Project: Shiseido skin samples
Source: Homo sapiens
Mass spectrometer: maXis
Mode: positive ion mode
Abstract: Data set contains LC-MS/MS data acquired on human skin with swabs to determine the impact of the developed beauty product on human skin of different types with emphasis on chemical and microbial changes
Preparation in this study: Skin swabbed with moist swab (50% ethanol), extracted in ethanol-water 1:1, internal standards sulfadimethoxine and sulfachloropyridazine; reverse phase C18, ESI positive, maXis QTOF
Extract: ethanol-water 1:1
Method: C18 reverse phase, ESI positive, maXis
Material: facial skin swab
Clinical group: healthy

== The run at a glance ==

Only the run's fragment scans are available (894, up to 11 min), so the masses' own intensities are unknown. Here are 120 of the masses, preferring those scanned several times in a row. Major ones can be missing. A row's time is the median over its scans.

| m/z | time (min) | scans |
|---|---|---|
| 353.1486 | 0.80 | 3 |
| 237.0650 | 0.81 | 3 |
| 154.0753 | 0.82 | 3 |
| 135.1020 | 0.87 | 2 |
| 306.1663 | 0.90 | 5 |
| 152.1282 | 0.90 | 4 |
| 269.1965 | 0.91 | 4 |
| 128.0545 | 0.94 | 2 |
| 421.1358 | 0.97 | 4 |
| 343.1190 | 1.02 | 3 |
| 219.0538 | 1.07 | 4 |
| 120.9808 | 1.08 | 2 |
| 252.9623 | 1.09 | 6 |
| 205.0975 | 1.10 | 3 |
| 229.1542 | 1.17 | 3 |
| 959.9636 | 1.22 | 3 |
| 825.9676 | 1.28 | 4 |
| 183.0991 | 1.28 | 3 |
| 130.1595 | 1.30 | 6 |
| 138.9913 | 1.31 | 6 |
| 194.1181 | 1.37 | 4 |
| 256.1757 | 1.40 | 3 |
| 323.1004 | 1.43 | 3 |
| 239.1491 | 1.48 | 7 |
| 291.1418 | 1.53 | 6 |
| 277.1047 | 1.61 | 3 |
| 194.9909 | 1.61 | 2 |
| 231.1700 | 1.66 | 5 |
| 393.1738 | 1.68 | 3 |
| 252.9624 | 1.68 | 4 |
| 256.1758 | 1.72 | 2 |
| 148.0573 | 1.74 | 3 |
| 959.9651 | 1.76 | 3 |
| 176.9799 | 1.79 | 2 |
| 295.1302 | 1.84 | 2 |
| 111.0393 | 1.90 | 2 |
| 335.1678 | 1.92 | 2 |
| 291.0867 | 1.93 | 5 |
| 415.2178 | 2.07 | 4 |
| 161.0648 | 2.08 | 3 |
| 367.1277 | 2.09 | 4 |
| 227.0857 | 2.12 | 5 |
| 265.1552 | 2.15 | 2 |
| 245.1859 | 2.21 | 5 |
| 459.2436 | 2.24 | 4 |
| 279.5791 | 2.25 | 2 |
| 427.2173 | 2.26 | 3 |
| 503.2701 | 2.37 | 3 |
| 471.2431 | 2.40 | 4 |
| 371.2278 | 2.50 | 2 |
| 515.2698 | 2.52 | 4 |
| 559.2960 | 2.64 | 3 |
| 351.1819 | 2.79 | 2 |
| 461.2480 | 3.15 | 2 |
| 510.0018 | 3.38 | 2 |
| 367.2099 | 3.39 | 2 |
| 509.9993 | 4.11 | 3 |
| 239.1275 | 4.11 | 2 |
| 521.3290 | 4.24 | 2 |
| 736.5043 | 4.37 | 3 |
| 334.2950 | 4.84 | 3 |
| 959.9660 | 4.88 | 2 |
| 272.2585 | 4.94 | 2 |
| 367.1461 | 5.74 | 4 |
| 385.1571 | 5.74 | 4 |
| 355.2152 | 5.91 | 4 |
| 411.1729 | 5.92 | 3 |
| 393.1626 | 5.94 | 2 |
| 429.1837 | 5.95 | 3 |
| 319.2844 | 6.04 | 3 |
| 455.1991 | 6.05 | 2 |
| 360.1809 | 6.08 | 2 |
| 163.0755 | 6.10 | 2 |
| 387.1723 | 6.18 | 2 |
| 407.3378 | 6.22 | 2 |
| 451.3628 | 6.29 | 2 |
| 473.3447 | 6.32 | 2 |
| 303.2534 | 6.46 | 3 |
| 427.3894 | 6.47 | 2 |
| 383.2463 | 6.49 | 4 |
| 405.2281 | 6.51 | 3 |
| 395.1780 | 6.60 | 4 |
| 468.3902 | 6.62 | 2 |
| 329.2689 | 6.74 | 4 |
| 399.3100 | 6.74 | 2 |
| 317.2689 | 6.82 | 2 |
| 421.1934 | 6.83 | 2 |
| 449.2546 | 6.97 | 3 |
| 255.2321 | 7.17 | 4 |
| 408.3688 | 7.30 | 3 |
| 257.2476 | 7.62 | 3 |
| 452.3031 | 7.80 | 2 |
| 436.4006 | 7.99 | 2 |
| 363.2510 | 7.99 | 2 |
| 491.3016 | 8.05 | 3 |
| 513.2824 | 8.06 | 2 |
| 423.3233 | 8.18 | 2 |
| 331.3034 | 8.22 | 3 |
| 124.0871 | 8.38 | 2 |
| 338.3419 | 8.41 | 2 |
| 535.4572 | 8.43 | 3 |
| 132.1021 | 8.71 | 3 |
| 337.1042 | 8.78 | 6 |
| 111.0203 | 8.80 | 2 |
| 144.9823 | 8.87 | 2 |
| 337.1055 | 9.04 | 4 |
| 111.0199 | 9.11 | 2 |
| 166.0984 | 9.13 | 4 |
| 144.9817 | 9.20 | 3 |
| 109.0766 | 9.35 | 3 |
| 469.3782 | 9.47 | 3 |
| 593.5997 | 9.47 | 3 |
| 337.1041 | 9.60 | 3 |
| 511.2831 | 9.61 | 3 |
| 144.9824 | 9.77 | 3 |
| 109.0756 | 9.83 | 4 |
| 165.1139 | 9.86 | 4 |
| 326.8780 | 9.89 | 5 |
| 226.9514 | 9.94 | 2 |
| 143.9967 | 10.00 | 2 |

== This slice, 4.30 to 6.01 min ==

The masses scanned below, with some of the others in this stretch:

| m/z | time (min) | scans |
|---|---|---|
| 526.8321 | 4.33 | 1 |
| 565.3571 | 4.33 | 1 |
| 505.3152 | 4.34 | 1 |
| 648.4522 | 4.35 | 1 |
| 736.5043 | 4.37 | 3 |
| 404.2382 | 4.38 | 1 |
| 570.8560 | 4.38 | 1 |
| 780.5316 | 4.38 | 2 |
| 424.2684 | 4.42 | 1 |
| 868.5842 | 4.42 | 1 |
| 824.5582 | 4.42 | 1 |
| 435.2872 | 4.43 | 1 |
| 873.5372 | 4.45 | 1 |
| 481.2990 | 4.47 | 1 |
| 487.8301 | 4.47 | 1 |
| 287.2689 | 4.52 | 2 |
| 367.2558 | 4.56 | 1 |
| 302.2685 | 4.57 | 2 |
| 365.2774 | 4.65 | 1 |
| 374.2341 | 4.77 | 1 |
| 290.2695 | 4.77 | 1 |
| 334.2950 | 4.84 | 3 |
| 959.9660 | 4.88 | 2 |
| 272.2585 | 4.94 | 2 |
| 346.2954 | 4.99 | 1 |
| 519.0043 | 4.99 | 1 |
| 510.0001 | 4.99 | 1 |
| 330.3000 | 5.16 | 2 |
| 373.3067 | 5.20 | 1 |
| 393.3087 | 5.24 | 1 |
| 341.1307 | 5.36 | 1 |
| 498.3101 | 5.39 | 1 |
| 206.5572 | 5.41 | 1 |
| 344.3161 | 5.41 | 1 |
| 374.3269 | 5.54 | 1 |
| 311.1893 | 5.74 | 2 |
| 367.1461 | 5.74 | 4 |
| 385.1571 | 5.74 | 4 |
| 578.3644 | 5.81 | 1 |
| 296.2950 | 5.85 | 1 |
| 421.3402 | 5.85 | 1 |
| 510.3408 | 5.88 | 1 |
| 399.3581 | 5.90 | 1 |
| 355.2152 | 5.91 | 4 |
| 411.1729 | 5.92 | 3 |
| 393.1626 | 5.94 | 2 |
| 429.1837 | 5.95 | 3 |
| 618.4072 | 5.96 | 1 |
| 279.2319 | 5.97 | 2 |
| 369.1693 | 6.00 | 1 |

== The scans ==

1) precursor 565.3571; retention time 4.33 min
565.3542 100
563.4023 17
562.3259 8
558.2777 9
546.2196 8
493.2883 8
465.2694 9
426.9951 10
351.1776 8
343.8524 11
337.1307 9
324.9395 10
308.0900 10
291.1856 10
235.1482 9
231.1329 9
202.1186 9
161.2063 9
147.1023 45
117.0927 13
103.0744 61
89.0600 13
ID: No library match. No confident formula. Low-mass fragments fit 117.0927 C6H13O2+, 89.0600 C4H9O2+. Possible markers: 89.0600 (polyethylene glycol unit).

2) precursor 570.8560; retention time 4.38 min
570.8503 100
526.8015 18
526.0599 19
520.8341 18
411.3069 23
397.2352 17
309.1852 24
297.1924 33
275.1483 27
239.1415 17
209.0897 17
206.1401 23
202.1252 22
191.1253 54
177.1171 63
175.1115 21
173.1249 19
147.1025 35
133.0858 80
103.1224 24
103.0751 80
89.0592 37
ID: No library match. No confident formula. Low-mass fragments fit 103.1224 C5H15N2+, 89.0592 C4H9O2+. Possible markers: 89.0592 (polyethylene glycol unit).

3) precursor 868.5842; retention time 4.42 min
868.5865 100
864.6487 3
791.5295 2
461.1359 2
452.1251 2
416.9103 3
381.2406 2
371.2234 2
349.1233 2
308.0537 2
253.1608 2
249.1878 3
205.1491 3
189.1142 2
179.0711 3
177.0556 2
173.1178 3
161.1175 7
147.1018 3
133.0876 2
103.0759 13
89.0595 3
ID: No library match. No confident formula. Low-mass fragments fit 89.0595 C4H9O2+. Possible markers: 89.0595 (polyethylene glycol unit).

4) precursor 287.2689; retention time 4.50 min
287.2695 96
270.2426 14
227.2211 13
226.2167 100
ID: Ion C16H35N2O2+, likely [M+H]+ of C16H34N2O2; structure open.
Chance of each structure for C16H34N2O2 [M+H]+:
  N-[2-(2-hydroxyethylamino)ethyl]dodecanamide, CCCCCCCCCCCC(=O)NCCNCCO (47%)
  N-(2-aminoethyl)-N-(2-hydroxyethyl)dodecanamide, CCCCCCCCCCCC(=O)N(CCN)CCO (5%)
  other (48%)
Peak formulas, by exact mass:
  226.2167 = C14H28NO+
  270.2426 = C16H32NO2+
  287.2695 = C16H35N2O2+ precursor

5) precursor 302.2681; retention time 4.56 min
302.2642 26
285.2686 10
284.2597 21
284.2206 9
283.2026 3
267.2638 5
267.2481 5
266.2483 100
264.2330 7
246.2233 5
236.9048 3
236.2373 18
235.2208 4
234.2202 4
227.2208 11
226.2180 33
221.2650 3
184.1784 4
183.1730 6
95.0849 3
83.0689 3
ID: Ion C17H36NO3+, likely [M+H]+ of C17H35NO3; structure open.
Chance of each structure for C17H35NO3 [M+H]+:
  2-(hydroxymethyl)-6-undecylpiperidine-3,4-diol, CCCCCCCCCCCC1CC(O)C(O)C(CO)N1 (7%)
  2-dodecyl-5-(hydroxymethyl)pyrrolidine-3,4-diol, CCCCCCCCCCCCC1NC(CO)C(O)C1O (6%)
  other (87%)
Peak formulas, by exact mass:
  183.1730 = C12H23O+
  226.2180 = C14H28NO+
  236.2373 = C16H30N+
  266.2483 = C17H32NO+
  284.2597 = C17H34NO2+

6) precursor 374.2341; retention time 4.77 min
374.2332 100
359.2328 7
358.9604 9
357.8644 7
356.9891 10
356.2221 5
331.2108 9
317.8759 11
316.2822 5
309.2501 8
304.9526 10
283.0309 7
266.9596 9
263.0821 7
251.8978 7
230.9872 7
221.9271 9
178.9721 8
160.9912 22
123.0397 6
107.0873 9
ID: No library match. No confident formula. Neutral losses: H2O to 356.2221. Low-mass fragments fit 107.0873 C8H11+.

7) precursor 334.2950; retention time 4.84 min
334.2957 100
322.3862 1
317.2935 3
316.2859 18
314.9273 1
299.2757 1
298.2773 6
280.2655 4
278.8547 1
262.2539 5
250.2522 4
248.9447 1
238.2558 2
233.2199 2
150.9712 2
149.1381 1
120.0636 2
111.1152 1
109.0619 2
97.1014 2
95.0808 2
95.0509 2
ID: Tentative composition C18H40NO4+.
Peak formulas, by exact mass:
  95.0509 = C6H7O+
  97.1014 = C7H13+
  111.1152 = C8H15+
  238.2558 = C16H32N+
  250.2522 = C17H32N+
  262.2539 = C18H32N+
  280.2655 = C18H34NO+
  298.2773 = C18H36NO2+
  316.2859 = C18H38NO3+
  334.2957 = C18H40NO4+ precursor

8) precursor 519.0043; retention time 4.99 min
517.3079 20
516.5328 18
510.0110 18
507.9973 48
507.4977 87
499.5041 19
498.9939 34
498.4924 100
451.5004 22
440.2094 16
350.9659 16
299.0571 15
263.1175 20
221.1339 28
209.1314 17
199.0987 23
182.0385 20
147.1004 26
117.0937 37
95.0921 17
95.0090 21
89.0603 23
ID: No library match. No confident formula. Neutral losses: HF to 498.9939. Low-mass fragments fit 89.0603 C4H9O2+. Possible markers: 89.0603 (polyethylene glycol unit).

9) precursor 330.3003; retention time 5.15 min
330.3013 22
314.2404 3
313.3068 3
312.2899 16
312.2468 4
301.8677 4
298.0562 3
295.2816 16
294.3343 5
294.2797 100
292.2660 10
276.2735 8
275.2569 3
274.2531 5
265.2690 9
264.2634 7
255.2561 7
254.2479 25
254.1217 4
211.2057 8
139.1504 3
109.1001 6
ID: Ion C19H40NO3+, likely [M+H]+ of C19H39NO3; structure open.
Peak formulas, by exact mass:
  109.1001 = C8H13+
  211.2057 = C14H27O+
  254.2479 = C16H32NO+
  294.2797 = C19H36NO+
  312.2899 = C19H38NO2+
  330.3013 = C19H40NO3+ precursor

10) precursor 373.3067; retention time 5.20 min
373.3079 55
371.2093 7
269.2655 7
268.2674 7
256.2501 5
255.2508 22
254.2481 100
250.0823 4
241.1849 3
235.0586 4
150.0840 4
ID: Tentatively CCCCCCCCCCCCCC(=O)NCCN(CCO)CC(=O)O or a related isomer (C20H40N2O4, [M+H]+). Class: Carboxylic acids and derivatives. A better scan would help confirm this.
Peak formulas, by exact mass:
  254.2481 = C16H32NO+
  373.3079 = C20H41N2O4+ precursor

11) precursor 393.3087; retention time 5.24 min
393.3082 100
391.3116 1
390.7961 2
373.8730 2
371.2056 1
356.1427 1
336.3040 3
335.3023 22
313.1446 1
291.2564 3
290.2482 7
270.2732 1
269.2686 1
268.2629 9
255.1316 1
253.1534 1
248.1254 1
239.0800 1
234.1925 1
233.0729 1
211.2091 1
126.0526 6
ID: Tentative composition C21H42N2NaO3+.
Chance of each structure for C21H42N2O3 [M+Na]+:
  Myristamidopropyl betaine, CCCCCCCCCCCCCC(=O)NCCC[N+](C)(C)CC(=O)[O-] (48%)
  other (52%)
Peak formulas, by exact mass:
  126.0526 = C4H9NNaO2+
  253.1534 = C11H22N2NaO3+
  268.2629 = C17H34NO+
  393.3082 = C21H42N2NaO3+ precursor

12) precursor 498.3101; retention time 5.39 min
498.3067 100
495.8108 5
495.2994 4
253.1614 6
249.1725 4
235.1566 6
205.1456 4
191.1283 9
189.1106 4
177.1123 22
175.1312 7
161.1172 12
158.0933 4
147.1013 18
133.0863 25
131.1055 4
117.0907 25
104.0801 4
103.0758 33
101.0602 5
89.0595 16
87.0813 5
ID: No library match. Candidate ion formulas, none certain: C26H44NO8+ 0.10. Low-mass fragments fit 89.0595 C4H9O2+. Possible markers: 89.0595 (polyethylene glycol unit).

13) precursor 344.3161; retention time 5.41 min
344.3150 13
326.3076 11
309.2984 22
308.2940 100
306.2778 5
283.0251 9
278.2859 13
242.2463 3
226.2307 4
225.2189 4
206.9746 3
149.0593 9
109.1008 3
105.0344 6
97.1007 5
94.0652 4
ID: Ion C20H42NO3+, likely [M+H]+ of C20H41NO3; structure open.
Peak formulas, by exact mass:
  94.0652 = C6H8N+
  97.1007 = C7H13+
  225.2189 = C15H29O+
  278.2859 = C19H36N+
  308.2940 = C20H38NO+
  326.3076 = C20H40NO2+
  344.3150 = C20H42NO3+ precursor

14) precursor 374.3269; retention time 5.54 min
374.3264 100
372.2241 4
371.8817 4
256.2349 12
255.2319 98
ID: Tentative composition C21H44NO4+.
Peak formulas, by exact mass:
  255.2319 = C16H31O2+
  374.3264 = C21H44NO4+ precursor

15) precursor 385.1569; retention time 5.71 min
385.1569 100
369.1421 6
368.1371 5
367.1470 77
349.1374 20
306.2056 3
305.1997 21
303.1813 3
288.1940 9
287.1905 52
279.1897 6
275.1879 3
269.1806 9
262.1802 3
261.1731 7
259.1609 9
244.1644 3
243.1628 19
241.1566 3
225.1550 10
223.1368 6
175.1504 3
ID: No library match. No confident formula. Neutral losses: H2O to 367.1470, 2 H2O to 349.1374, SO3 to 305.1997.

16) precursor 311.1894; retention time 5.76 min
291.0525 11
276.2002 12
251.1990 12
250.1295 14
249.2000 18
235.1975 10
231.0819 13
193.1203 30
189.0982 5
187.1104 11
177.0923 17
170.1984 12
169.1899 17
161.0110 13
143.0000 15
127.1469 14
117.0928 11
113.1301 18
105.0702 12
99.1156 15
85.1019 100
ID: Tentatively C12-ae1s (tentative), CCCCCCCCCCCCOCCOS(=O)(=O)O or a related isomer (C14H30O5S, [M+H]+).
Peak formulas, by exact mass:
  85.1019 = C6H13+
  99.1156 = C7H15+
  105.0702 = C8H9+
  117.0928 = C6H13O2+
  127.1469 = C9H19+
  143.0000 = C2H7O5S+
  193.1203 = C12H17O2+

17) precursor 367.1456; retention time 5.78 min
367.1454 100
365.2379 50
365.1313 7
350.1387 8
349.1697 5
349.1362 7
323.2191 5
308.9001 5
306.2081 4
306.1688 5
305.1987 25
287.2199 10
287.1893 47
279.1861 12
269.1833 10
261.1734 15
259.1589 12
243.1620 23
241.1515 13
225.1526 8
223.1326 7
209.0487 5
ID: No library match. No confident formula. Neutral losses: H2O to 349.1362, SO3 to 287.1893.

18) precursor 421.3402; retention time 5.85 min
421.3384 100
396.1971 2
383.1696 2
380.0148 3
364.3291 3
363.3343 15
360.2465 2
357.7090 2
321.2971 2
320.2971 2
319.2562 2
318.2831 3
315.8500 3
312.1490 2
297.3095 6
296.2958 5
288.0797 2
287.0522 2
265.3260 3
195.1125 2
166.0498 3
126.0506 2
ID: Ion formula C23H46N2NaO3+; adduct and structure open. Another ion of the same compound would help confirm this.

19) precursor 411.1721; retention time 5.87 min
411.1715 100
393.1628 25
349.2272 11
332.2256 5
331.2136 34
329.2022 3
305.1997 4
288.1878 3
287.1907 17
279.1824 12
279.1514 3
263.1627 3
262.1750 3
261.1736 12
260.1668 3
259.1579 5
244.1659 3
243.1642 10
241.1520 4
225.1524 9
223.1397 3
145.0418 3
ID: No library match. Candidate ion formulas, none certain: C23H27N2O3S+ 0.13. Neutral losses: H2O to 393.1628, SO3 to 331.2136.

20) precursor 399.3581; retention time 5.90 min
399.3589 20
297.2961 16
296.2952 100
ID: [M+H]+ of C23H46N2O3; probably pendecamaine, CCCCCCCCCCCCCCCC(=O)NCCC[N+](C)(C)CC(=O)[O-] or a near isomer. Class: Carboxylic acids and derivatives.
Peak formulas, by exact mass:
  296.2952 = C19H38NO+
  399.3589 = C23H47N2O3+ precursor

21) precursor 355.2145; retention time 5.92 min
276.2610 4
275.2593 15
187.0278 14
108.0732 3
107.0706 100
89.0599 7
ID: [M+H]+ of C16H34O6S; probably 2-(2-dodecoxyethoxy)ethyl hydrogen sulfate, CCCCCCCCCCCCOCCOCCOS(=O)(=O)O or a near isomer. Class: Organic sulfuric acids and derivatives.
Peak formulas, by exact mass:
  89.0599 = C4H9O2+
  107.0706 = C4H11O3+
  187.0278 = C4H11O6S+
  275.2593 = C16H35O3+

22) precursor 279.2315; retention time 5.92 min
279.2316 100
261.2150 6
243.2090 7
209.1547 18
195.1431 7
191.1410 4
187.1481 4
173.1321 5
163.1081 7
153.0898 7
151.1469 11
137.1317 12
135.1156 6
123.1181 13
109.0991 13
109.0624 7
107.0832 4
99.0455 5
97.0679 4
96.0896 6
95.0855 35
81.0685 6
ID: Ion formula C18H31O2+; adduct and structure open. Class: Fatty Acyls.
Peak formulas, by exact mass:
  81.0685 = C6H9+
  95.0855 = C7H11+
  99.0455 = C5H7O2+
  123.1181 = C9H15+
  135.1156 = C10H15+
  137.1317 = C10H17+
  151.1469 = C11H19+
  153.0898 = C9H13O2+
  191.1410 = C13H19O+
  209.1547 = C13H21O2+
  243.2090 = C18H27+
  279.2316 = C18H31O2+ precursor

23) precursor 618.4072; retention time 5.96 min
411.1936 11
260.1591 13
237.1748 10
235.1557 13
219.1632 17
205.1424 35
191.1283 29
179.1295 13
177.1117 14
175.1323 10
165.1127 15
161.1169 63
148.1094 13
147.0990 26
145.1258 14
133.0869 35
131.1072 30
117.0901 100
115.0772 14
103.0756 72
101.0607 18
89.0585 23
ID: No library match. No confident formula. Low-mass fragments fit 115.0772 C6H11O2+, 89.0585 C4H9O2+. Possible markers: 89.0585 (polyethylene glycol unit).

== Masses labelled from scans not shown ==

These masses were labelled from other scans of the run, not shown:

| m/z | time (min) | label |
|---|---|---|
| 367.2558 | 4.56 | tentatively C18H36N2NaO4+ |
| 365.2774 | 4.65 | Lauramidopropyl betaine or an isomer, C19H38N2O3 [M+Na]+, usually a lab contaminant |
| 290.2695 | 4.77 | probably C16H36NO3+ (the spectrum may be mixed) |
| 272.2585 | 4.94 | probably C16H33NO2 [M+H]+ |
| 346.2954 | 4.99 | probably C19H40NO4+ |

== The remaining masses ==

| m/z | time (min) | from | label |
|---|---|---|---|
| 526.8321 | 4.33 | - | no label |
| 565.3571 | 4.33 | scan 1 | no label |
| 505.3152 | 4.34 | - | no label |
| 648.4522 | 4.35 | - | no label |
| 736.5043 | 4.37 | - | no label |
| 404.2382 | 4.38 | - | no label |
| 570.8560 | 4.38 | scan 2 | no label |
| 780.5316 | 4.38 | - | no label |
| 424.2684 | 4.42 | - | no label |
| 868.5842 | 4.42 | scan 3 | no label |
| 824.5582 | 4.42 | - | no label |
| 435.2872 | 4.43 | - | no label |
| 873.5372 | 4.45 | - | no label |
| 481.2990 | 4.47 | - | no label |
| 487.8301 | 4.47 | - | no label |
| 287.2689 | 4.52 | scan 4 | probably C16H34N2O2 [M+H]+ |
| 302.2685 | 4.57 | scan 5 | probably C17H35NO3 [M+H]+ |
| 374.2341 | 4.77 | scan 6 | no label |
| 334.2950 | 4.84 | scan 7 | tentatively C18H40NO4+ |
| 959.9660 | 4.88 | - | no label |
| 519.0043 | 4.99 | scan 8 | no label |
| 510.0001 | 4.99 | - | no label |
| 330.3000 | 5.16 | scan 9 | probably C19H39NO3 [M+H]+ |
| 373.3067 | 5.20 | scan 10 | tentatively CCCCCCCCCCCCCC(=O)NCCN(CCO)CC(=O)O or an isomer, C20H40N2O4 [M+H]+, usually a lab contaminant |
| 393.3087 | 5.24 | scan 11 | tentatively C21H42N2NaO3+ |
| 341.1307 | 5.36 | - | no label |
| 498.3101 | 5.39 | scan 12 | no label |
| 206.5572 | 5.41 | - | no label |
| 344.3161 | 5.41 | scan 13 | probably C20H41NO3 [M+H]+ |
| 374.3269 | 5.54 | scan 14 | tentatively C21H44NO4+ |
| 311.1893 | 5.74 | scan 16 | tentatively C12-ae1s (tentative) or an isomer, C14H30O5S [M+H]+, usually a lab contaminant |
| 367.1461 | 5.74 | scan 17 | no label |
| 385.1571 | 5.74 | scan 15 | no label |
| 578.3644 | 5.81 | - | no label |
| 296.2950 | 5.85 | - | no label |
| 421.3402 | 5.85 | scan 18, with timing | probably [M+Na]+ of the molecule that gives 399.3581 (likely pendecamaine or an isomer), usually a lab contaminant |
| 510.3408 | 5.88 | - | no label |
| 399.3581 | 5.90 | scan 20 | likely pendecamaine or an isomer, C23H46N2O3 [M+H]+, usually a lab contaminant |
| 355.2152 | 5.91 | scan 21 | likely 2-(2-dodecoxyethoxy)ethyl hydrogen sulfate or an isomer, C16H34O6S [M+H]+, usually a lab contaminant |
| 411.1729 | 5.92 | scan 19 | no label |
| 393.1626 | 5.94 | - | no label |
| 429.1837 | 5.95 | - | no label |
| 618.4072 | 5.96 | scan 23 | no label |
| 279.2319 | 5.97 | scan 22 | C18H31O2+ |
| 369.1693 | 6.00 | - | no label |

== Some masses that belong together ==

- At 5.90 min, 2 masses probably come from one molecule, likely pendecamaine or an isomer (C23H46N2O3), usually a lab contaminant: 399.3581 [M+H]+ and 421.3402 [M+Na]+.